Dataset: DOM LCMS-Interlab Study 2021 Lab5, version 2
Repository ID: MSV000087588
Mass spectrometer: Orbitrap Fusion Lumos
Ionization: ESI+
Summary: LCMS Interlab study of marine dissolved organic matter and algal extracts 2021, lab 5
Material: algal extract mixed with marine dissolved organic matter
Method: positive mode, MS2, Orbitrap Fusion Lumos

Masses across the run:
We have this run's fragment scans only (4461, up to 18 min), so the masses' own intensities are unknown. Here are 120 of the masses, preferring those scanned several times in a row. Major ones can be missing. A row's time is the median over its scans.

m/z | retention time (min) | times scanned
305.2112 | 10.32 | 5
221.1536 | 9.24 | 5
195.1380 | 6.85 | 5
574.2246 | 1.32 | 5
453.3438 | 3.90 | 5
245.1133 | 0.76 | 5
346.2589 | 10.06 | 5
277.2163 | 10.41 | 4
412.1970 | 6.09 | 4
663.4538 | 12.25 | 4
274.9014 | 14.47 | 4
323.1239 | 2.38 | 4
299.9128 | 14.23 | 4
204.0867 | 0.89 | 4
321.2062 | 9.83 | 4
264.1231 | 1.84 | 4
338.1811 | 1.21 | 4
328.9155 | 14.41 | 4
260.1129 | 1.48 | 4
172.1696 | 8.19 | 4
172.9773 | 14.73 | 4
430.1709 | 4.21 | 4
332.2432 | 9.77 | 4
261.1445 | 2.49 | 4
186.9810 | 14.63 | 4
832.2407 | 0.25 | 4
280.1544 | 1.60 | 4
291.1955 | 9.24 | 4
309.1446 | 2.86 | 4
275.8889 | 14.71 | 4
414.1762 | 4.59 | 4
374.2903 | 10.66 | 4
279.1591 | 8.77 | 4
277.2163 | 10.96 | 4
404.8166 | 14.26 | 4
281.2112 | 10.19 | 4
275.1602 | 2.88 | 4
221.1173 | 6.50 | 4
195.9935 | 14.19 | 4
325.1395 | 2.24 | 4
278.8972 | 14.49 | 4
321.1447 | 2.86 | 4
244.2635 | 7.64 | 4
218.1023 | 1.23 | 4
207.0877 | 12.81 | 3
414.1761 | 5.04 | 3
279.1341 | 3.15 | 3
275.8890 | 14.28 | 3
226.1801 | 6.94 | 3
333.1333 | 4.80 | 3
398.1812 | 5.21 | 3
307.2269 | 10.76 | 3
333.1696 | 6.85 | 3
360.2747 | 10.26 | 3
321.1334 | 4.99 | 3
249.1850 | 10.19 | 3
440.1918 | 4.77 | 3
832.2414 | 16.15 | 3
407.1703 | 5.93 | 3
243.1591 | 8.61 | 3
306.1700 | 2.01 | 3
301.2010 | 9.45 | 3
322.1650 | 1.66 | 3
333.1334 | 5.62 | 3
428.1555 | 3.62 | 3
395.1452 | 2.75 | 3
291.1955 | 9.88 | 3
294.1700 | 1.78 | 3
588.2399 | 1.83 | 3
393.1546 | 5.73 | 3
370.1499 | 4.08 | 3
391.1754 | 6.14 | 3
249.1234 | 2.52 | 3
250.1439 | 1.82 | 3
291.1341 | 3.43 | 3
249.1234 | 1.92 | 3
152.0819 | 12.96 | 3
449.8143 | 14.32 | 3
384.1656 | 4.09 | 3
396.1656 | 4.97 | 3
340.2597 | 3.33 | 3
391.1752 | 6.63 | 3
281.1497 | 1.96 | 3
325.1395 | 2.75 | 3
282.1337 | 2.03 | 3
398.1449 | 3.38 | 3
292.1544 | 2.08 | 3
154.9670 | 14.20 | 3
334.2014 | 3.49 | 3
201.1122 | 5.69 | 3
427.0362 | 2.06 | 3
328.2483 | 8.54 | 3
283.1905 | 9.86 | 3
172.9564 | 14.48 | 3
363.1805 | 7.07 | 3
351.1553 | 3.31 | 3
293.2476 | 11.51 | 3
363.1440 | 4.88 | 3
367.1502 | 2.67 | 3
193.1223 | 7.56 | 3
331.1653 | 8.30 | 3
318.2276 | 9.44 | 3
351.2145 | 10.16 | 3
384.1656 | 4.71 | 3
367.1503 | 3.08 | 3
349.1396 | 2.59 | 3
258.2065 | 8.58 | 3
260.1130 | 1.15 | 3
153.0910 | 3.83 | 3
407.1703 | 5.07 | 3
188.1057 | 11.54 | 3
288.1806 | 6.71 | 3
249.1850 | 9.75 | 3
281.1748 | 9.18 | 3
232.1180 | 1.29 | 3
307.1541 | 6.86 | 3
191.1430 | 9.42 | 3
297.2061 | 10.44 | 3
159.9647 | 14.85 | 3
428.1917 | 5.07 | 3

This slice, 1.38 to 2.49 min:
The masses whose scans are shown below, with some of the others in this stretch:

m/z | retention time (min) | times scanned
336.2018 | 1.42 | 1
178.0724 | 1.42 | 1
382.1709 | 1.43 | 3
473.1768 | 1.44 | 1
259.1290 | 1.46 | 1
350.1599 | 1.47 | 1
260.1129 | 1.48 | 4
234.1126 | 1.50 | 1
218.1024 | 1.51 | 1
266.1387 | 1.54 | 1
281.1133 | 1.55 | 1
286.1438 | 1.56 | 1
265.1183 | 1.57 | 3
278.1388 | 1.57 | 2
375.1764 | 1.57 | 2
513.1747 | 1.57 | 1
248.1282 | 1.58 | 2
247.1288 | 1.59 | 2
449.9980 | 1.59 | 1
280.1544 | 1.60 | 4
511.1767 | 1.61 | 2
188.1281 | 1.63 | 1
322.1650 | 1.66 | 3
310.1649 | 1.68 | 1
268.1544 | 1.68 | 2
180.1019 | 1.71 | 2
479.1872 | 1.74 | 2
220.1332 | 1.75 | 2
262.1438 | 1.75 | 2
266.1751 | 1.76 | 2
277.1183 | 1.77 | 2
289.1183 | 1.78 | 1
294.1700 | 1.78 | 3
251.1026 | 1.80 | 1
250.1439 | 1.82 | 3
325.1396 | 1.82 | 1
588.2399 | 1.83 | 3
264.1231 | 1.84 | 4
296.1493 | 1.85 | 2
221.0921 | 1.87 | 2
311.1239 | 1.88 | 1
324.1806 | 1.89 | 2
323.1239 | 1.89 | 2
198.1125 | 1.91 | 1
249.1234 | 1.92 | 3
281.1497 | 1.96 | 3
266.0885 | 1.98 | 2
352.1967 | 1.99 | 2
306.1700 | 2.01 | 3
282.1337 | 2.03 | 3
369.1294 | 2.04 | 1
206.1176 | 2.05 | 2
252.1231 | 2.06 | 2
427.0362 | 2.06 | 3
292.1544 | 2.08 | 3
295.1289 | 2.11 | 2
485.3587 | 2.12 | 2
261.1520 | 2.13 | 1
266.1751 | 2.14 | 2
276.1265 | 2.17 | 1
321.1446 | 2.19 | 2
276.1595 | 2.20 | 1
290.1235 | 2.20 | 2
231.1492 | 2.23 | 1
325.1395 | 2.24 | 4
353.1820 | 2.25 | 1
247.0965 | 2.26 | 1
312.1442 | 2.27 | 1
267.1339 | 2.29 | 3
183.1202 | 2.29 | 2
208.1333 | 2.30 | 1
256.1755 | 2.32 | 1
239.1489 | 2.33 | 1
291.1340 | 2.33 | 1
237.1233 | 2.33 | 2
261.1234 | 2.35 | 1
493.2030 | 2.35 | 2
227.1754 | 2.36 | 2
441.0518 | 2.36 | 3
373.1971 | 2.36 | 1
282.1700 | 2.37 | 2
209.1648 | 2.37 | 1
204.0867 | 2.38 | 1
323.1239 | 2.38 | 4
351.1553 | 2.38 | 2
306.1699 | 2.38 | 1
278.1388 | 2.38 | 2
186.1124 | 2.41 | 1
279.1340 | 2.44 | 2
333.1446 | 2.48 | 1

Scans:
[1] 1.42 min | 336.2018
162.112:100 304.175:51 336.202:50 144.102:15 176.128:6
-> C15H30NO7+; most likely C15H29NO7 as [M+H]+. No structure assigned. Confidence 0.72.
Peak formulas, by exact mass: 336.202 precursor | 304.175 C14H26NO6+ (loss of CH4O) | 176.128 C8H18NO3+ | 162.112 C7H16NO3+ | 144.102 C7H14NO2+

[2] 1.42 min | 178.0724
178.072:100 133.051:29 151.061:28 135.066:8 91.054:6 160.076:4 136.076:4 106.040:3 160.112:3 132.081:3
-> C7H8N5O+; most likely C7H7N5O as [M+H]+. No structure assigned. Confidence 0.93.
Peak formulas, by exact mass: 178.072 precursor | 151.061 C6H7N4O+ (loss of HCN) | 135.066 C6H7N4+ (loss of HNCO) | 133.051 C6H5N4+ (loss of CH3NO) | 106.040 C5H4N3+ (loss of C2H4N2O)

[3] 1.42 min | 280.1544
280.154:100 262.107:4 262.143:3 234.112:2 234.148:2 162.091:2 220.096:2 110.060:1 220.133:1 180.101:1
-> Composition C15H22NO4+; not identified further. Confidence 0.99.
Peak formulas, by exact mass: 280.154 precursor | 262.143 C15H20NO3+ (loss of H2O) | 234.148 C14H20NO2+ (loss of CH2O2) | 234.112 C13H16NO3+ (loss of C2H6O) | 220.133 C13H18NO2+ (loss of C2H4O2) | 220.096 C12H14NO3+ (loss of C3H8O) | 180.101 C10H14NO2+ | 162.091 C10H12NO+ | 110.060 C6H8NO+

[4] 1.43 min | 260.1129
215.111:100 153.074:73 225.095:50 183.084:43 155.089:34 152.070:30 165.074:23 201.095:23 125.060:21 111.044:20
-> Tentative composition C11H18NO6+. This scan alone may not settle the call. Much of the strong signal is not assigned to this ion.

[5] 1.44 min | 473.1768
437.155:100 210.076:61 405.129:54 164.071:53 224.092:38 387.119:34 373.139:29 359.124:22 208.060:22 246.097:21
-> Probably not a sample metabolite as such: calcium adduct ion, CaC16H35NO12+. Confidence 0.56.

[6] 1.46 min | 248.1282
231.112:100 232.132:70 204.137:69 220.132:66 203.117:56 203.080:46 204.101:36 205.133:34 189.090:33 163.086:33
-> Tentative composition C14H18NO3+. Confidence 0.77.
Peak formulas, by exact mass: 220.132 C13H18NO2+ (loss of CO) | 204.137 C13H18NO+ (loss of CO2) | 204.101 C12H14NO2+ (loss of C2H4O) | 189.090 C12H13O2+ (loss of C2H5NO)

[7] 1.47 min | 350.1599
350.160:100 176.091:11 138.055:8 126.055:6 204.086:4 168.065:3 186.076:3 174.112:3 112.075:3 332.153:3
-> Tentative composition C18H24NO6+. Confidence 0.57.
Peak formulas, by exact mass: 350.160 precursor | 204.086 C8H14NO5+ | 186.076 C8H12NO4+ | 176.091 C7H14NO4+ | 174.112 C8H16NO3+ | 168.065 C8H10NO3+ | 138.055 C7H8NO2+ | 126.055 C6H8NO2+ | 112.075 C6H10NO+

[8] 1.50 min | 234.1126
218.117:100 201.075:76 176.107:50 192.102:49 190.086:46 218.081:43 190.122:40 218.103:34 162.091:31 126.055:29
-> Tentative composition C13H16NO3+. Possibly formed in the source. Confidence 0.88.
Peak formulas, by exact mass: 218.081 C12H12NO3+ (loss of CH4) | 192.102 C11H14NO2+ (loss of C2H2O) | 190.122 C12H16NO+ (loss of CO2) | 190.086 C11H12NO2+ (loss of C2H4O) | 176.107 C11H14NO+ (loss of C2H2O2) | 162.091 C10H12NO+ (loss of C3H4O2) | 126.055 C6H8NO2+

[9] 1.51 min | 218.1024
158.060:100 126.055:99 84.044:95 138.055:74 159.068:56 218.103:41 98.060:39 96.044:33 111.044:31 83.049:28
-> Composition C9H16NO5+; not identified further. Possibly formed in the source. Confidence 1.00.
Peak formulas, by exact mass: 218.103 precursor | 138.055 C7H8NO2+ | 126.055 C6H8NO2+ (loss of C3H8O3) | 111.044 C6H7O2+ | 98.060 C5H8NO+ | 96.044 C5H6NO+ | 84.044 C4H6NO+ | 83.049 C5H7O+

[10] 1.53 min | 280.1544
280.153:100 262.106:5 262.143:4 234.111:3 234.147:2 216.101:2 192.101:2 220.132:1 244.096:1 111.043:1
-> Composition C15H22NO4+; not identified further. Confidence 0.99.
Peak formulas, by exact mass: 280.153 precursor | 262.143 C15H20NO3+ (loss of H2O) | 234.111 C13H16NO3+ (loss of C2H6O) | 220.132 C13H18NO2+ (loss of C2H4O2) | 216.101 C13H14NO2+ | 192.101 C11H14NO2+ (loss of C4H8O2) | 111.043 C6H7O2+

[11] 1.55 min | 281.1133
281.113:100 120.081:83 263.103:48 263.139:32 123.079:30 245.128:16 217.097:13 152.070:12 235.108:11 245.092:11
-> C13H17N2O5+; most likely C13H16N2O5 as [M+H]+. No structure assigned. Confidence 0.86.
Peak formulas, by exact mass: 281.113 precursor | 263.103 C13H15N2O4+ (loss of H2O) | 245.092 C13H13N2O3+ (loss of 2 H2O) | 235.108 C12H15N2O3+ (loss of CH2O2) | 217.097 C12H13N2O2+ (loss of CH2O2 + H2O) | 152.070 C8H10NO2+ | 120.081 C8H10N+

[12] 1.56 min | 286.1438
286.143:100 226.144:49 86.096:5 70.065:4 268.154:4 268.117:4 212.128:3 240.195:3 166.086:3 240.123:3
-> C17H20NO3+; most likely C17H19NO3 as [M+H]+. No structure assigned.

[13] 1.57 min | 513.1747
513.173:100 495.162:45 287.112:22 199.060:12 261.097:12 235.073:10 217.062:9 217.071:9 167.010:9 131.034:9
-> Neutral losses: H2O to 495.162. Fragments with one fitting formula: 131.034 C5H7O4+. Tentative formulas, best first: C26H26N4NaO6+, score 0.13. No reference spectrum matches.

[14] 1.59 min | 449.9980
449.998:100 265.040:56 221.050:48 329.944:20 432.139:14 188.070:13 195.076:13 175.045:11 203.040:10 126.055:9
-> Fragments with one fitting formula: 126.055 C6H8NO2+. Tentative formulas, best first: C18H13ClN3O5S2+, score 0.17. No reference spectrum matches.

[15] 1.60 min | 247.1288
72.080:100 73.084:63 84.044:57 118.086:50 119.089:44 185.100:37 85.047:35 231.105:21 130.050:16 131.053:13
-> C10H19N2O5+; most likely C10H18N2O5 as [M+H]+. No structure assigned. Confidence 0.84.
Chance of each structure for C10H18N2O5 [M+H]+: 0.24 2-amino-5-[[(1S)-1-carboxybutyl]amino]-5-oxopentanoic acid, CCCC(NC(=O)CCC(N)C(=O)O)C(=O)O | 0.20 gamma-glutamylvaline, CC(C)C(NC(=O)CCC(N)C(=O)O)C(=O)O | 0.04 4-amino-5-[[(1S)-1-carboxybutyl]amino]-5-oxopentanoic acid, CCCC(NC(=O)C(N)CCC(=O)O)C(=O)O | 0.52 none of these
Peak formulas, by exact mass: 130.050 C5H8NO3+ | 118.086 C5H12NO2+ | 84.044 C4H6NO+ | 72.080 C4H10N+

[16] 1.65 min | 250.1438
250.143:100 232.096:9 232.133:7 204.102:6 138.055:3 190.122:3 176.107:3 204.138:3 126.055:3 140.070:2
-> Composition C14H20NO3+; not identified further. Confidence 0.95.
Peak formulas, by exact mass: 250.143 precursor | 232.133 C14H18NO2+ (loss of H2O) | 204.138 C13H18NO+ (loss of CH2O2) | 204.102 C12H14NO2+ (loss of C2H6O) | 190.122 C12H16NO+ (loss of C2H4O2) | 176.107 C11H14NO+ (loss of C3H6O2) | 140.070 C7H10NO2+ | 138.055 C7H8NO2+ | 126.055 C6H8NO2+

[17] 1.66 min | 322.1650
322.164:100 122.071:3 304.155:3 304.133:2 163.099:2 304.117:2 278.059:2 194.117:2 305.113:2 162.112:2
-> Composition C17H24NO5+; not identified further. This scan alone may not settle the call. Confidence 0.94.
Peak formulas, by exact mass: 322.164 precursor | 304.155 C17H22NO4+ (loss of H2O) | 194.117 C11H16NO2+ | 163.099 C10H13NO+• | 162.112 C7H16NO3+

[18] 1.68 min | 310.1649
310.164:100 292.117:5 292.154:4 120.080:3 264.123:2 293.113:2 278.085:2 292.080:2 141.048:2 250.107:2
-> Composition C16H24NO5+; not identified further. This ion alone may not settle the call. Confidence 0.94.
Peak formulas, by exact mass: 310.164 precursor | 292.154 C16H22NO4+ (loss of H2O) | 264.123 C14H18NO4+ (loss of C2H6O) | 250.107 C13H16NO4+ (loss of C3H8O) | 120.080 C8H10N+

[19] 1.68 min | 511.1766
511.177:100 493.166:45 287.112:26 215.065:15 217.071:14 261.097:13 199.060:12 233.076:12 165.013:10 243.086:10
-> Neutral losses: H2O to 493.166. Tentative formulas, best first: C19H31N2O14+, score 0.84. If C19H31N2O14+: fragments: 493.166 C19H29N2O13+, 287.112 C13H19O7+, 261.097 C11H17O7+, 243.086 C11H15O6+, 233.076 C8H13N2O6+, 217.071 C9H13O6+, 215.065 C8H11N2O5+, 199.060 C9H11O5+, 165.013 C3H5N2O6+. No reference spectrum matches.

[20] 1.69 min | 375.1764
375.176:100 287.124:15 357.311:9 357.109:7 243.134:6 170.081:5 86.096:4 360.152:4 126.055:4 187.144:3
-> Tentative composition C16H27N2O8+. Confidence 0.65.
Peak formulas, by exact mass: 375.176 precursor | 360.152 C15H24N2O8+• | 287.124 C12H19N2O6+ (loss of C4H8O2) | 243.134 C11H19N2O4+ | 187.144 C9H19N2O2+ | 170.081 C8H12NO3+ | 126.055 C6H8NO2+ | 86.096 C5H12N+

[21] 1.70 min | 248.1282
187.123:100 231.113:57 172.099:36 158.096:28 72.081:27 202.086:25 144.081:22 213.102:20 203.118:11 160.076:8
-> Tentative composition C14H18NO3+. Much of the strong signal is not assigned to this ion.

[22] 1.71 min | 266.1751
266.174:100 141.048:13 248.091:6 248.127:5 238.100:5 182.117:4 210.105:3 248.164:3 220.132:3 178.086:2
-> C15H24NO3+; most likely C15H23NO3 as [M+H]+. No structure assigned.

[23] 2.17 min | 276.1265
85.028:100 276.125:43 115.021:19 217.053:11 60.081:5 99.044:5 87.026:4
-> Tentative composition C12H22NO4S+. Confidence 0.88.
Peak formulas, by exact mass: 276.125 precursor | 217.053 C9H13O4S+ (loss of C3H9N) | 115.021 C5H7OS+ | 99.044 C5H7O2+ | 87.026 C4H7S+ | 85.028 C4H5O2+ | 60.081 C3H10N+

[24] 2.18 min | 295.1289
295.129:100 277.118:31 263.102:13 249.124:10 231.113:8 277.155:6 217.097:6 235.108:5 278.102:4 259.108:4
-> Composition C14H19N2O5+; not identified further. Confidence 1.00.
Peak formulas, by exact mass: 295.129 precursor | 278.102 C14H16NO5+ (loss of NH3) | 277.118 C14H17N2O4+ (loss of H2O) | 263.102 C13H15N2O4+ (loss of CH4O) | 259.108 C14H15N2O3+ (loss of 2 H2O) | 249.124 C13H17N2O3+ (loss of CH2O2) | 235.108 C12H15N2O3+ (loss of C2H4O2) | 231.113 C13H15N2O2+ (loss of CH2O2 + H2O) | 217.097 C12H13N2O2+ (loss of C2H6O3)

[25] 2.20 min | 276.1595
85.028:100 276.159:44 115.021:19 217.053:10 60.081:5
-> Tentative composition C16H22NO3+. Confidence 0.81.
Peak formulas, by exact mass: 276.159 precursor | 85.028 C4H5O2+ | 60.081 C3H10N+

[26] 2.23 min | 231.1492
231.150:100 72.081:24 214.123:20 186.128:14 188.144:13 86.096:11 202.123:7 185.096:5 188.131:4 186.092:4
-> Composition C14H19N2O+; not identified further. Confidence 0.95.
Peak formulas, by exact mass: 231.150 precursor | 214.123 C14H16NO+ (loss of NH3) | 202.123 C13H16NO+ (loss of CH3N) | 188.144 C13H18N+ (loss of HNCO) | 186.128 C13H16N+ (loss of CH3NO) | 186.092 C12H12NO+ (loss of C2H7N) | 185.096 C13H13O+ (loss of CH6N2) | 86.096 C5H12N+ | 72.081 C4H10N+

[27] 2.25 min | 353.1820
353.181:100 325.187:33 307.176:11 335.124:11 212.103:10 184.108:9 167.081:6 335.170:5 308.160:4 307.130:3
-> Composition C16H25N4O5+; not identified further. Confidence 1.00.
Peak formulas, by exact mass: 353.181 precursor | 335.170 C16H23N4O4+ (loss of H2O) | 325.187 C15H25N4O4+ (loss of CO) | 308.160 C15H22N3O4+ (loss of CH3NO) | 307.176 C15H23N4O3+ (loss of CH2O2) | 212.103 C9H14N3O3+ | 184.108 C8H14N3O2+ | 167.081 C8H11N2O2+

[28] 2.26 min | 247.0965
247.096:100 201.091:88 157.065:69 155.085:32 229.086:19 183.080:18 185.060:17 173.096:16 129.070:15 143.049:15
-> Composition C14H15O4+; not identified further. Confidence 1.00.
Peak formulas, by exact mass: 247.096 precursor | 229.086 C14H13O3+ (loss of H2O) | 201.091 C13H13O2+ (loss of CH2O2) | 185.060 C12H9O2+ (loss of C2H6O2) | 183.080 C13H11O+ (loss of CH2O2 + H2O) | 173.096 C12H13O+ (loss of C2H2O3) | 157.065 C11H9O+ (loss of C3H6O3) | 155.085 C12H11+ (loss of C2H4O4) | 143.049 C10H7O+ | 129.070 C10H9+

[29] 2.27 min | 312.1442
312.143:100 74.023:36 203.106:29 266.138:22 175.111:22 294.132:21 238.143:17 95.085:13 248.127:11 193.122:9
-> C15H22NO6+; most likely C15H21NO6 as [M+H]+. No structure assigned. Confidence 0.94.
Chance of each structure for C15H21NO6 [M+H]+: 0.28 Domoic acid, CC(=CC=CC(C)C(=O)O)C1CNC(C(=O)O)C1CC(=O)O | 0.72 none of these
Peak formulas, by exact mass: 312.143 precursor | 294.132 C15H20NO5+ (loss of H2O) | 266.138 C14H20NO4+ (loss of CH2O2) | 248.127 C14H18NO3+ (loss of CH2O2 + H2O) | 238.143 C13H20NO3+ (loss of C2H2O3) | 203.106 C13H15O2+ | 193.122 C12H17O2+ | 175.111 C12H15O+ | 95.085 C7H11+ | 74.023 C2H4NO2+

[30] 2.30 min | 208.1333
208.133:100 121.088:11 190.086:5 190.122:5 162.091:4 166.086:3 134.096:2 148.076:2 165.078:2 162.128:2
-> Composition C12H18NO2+; not identified further. Confidence 0.99.
Peak formulas, by exact mass: 208.133 precursor | 190.122 C12H16NO+ (loss of H2O) | 166.086 C9H12NO2+ (loss of C3H6) | 165.078 C9H11NO2+• | 162.128 C11H16N+ (loss of CH2O2) | 162.091 C10H12NO+ (loss of C2H6O) | 148.076 C9H10NO+ (loss of C3H8O) | 134.096 C9H12N+ (loss of C3H6O2) | 121.088 C8H11N+•

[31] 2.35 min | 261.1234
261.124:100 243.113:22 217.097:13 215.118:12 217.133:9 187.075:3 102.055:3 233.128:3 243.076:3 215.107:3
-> Composition C14H17N2O3+; not identified further. Confidence 1.00.
Peak formulas, by exact mass: 261.124 precursor | 243.113 C14H15N2O2+ (loss of H2O) | 233.128 C13H17N2O2+ (loss of CO) | 217.133 C13H17N2O+ (loss of CO2) | 217.097 C12H13N2O2+ (loss of C2H4O) | 215.118 C13H15N2O+ (loss of CH2O2) | 187.075 C12H11O2+ (loss of C2H6N2O) | 102.055 C4H8NO2+

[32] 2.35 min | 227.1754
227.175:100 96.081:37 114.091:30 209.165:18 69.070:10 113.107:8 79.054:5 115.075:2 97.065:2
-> Composition C12H23N2O2+; not identified further. Confidence 0.99.
Peak formulas, by exact mass: 227.175 precursor | 209.165 C12H21N2O+ (loss of H2O) | 115.075 C6H11O2+ | 114.091 C6H12NO+ | 113.107 C6H13N2+ | 97.065 C6H9O+ | 96.081 C6H10N+ | 79.054 C6H7+ | 69.070 C5H9+

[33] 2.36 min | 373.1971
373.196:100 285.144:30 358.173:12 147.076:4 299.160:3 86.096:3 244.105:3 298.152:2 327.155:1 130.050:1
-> C17H29N2O7+; most likely C17H28N2O7 as [M+H]+. No structure assigned. Confidence 0.94. Class: Carboxylic acids and derivatives.
Peak formulas, by exact mass: 373.196 precursor | 358.173 C16H26N2O7+• | 327.155 C15H23N2O6+ (loss of C2H6O) | 299.160 C14H23N2O5+ (loss of C3H6O2) | 285.144 C13H21N2O5+ (loss of C4H8O2) | 147.076 C5H11N2O3+ | 130.050 C5H8NO3+ | 86.096 C5H12N+

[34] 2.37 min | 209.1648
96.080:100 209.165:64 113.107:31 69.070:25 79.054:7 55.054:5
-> Composition C12H21N2O+; not identified further. Confidence 0.99.
Peak formulas, by exact mass: 209.165 precursor | 113.107 C6H13N2+ (loss of C6H8O) | 96.080 C6H10N+ | 79.054 C6H7+ | 69.070 C5H9+ | 55.054 C4H7+

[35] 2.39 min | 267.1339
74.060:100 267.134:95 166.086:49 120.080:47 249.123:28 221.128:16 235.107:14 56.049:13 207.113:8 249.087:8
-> Tentative: H-Thr-Phe-OH (C13H18N2O4, [M+H]+), CC(O)C(N)C(=O)NC(Cc1ccccc1)C(=O)O, or a close isomer.
Peak formulas, by exact mass: 267.134 precursor | 249.123 C13H17N2O3+ (loss of H2O) | 221.128 C12H17N2O2+ (loss of CH2O2) | 166.086 C9H12NO2+ | 120.080 C8H10N+ | 74.060 C3H8NO+ | 56.049 C3H6N+

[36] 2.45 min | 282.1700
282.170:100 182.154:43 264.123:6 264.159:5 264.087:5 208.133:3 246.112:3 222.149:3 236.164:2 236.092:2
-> Composition C15H24NO4+; not identified further. Confidence 1.00.
Peak formulas, by exact mass: 282.170 precursor | 264.159 C15H22NO3+ (loss of H2O) | 236.164 C14H22NO2+ (loss of CH2O2) | 222.149 C13H20NO2+ (loss of C2H4O2) | 208.133 C12H18NO2+ (loss of C3H6O2) | 182.154 C11H20NO+

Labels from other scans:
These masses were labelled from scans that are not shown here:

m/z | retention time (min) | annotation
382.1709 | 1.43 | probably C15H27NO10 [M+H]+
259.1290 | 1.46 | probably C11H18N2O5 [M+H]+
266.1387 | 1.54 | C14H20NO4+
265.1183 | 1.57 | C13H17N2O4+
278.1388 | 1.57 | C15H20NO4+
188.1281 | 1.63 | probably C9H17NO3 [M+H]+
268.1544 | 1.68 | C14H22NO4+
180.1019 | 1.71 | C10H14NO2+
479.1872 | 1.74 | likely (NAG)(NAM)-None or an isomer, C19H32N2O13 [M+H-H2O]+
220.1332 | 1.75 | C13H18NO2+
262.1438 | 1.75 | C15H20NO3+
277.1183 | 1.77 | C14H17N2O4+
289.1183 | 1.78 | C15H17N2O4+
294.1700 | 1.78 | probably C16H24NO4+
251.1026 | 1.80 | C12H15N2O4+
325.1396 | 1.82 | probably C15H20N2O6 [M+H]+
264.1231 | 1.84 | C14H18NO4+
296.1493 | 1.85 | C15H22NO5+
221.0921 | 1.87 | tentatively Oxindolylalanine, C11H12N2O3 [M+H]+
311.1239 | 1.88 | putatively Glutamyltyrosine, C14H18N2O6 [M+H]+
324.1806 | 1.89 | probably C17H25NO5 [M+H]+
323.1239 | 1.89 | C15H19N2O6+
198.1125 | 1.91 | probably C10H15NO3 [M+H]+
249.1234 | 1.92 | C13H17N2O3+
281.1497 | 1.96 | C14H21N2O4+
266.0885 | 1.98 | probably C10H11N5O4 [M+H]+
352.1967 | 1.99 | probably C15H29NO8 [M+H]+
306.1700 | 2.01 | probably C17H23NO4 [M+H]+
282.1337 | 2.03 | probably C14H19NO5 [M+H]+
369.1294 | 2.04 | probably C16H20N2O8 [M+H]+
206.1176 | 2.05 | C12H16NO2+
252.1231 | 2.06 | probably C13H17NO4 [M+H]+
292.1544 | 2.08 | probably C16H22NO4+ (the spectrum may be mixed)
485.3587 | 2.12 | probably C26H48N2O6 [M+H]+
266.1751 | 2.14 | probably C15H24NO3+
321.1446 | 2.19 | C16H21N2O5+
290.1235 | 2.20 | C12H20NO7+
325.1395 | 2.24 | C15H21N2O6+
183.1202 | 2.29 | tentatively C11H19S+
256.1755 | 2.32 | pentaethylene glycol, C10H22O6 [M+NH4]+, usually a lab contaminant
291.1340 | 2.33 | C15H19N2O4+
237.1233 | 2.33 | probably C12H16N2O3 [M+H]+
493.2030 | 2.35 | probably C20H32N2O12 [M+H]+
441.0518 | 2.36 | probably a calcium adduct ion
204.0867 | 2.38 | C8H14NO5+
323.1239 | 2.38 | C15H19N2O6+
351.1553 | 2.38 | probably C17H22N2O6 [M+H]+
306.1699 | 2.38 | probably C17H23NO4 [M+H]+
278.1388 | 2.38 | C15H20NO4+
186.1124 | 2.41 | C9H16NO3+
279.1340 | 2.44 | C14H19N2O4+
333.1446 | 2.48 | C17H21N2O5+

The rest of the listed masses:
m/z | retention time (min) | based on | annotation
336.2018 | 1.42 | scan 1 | probably C15H29NO7 [M+H]+
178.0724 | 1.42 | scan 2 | probably C7H7N5O [M+H]+
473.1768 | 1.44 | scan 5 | probably a calcium adduct ion
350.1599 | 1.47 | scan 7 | tentatively C18H24NO6+
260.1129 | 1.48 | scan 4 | tentatively C11H18NO6+ (the spectrum may be mixed)
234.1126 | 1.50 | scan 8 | tentatively C13H16NO3+
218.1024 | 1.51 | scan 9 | C9H16NO5+
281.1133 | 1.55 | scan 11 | probably C13H16N2O5 [M+H]+
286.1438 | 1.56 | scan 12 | probably C17H19NO3 [M+H]+
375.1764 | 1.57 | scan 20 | tentatively C16H27N2O8+
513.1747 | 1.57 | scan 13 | unlabelled
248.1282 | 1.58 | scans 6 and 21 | tentatively C14H18NO3+
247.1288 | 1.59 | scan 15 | probably C10H18N2O5 [M+H]+
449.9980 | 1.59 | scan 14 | unlabelled
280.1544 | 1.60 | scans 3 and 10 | C15H22NO4+
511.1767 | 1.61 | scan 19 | unlabelled
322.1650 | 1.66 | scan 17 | probably C17H24NO5+
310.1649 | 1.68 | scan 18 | probably C16H24NO5+
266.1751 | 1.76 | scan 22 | probably C15H23NO3 [M+H]+
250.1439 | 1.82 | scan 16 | C14H20NO3+
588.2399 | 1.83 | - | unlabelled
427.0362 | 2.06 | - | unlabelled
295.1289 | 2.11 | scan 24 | C14H19N2O5+
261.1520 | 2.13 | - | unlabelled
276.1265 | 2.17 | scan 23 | tentatively C12H22NO4S+
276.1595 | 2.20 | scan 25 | tentatively C16H22NO3+
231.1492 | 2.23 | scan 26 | C14H19N2O+
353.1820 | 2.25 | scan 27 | C16H25N4O5+
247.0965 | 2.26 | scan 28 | C14H15O4+
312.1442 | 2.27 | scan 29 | probably C15H21NO6 [M+H]+
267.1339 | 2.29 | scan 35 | tentatively H-Thr-Phe-OH or an isomer, C13H18N2O4 [M+H]+
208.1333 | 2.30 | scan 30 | C12H18NO2+
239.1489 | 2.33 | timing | probably [M+H]+ of the molecule that gives 256.1755 (pentaethylene glycol), usually a lab contaminant
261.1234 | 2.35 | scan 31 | C14H17N2O3+
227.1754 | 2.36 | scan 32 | C12H23N2O2+
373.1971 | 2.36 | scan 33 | probably C17H28N2O7 [M+H]+
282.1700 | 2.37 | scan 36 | C15H24NO4+
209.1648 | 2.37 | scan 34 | C12H21N2O+

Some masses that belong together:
- At 2.32 min, 2 masses probably come from one molecule, pentaethylene glycol (C10H22O6), usually a lab contaminant: 256.1755 [M+NH4]+ and 239.1489 [M+H]+.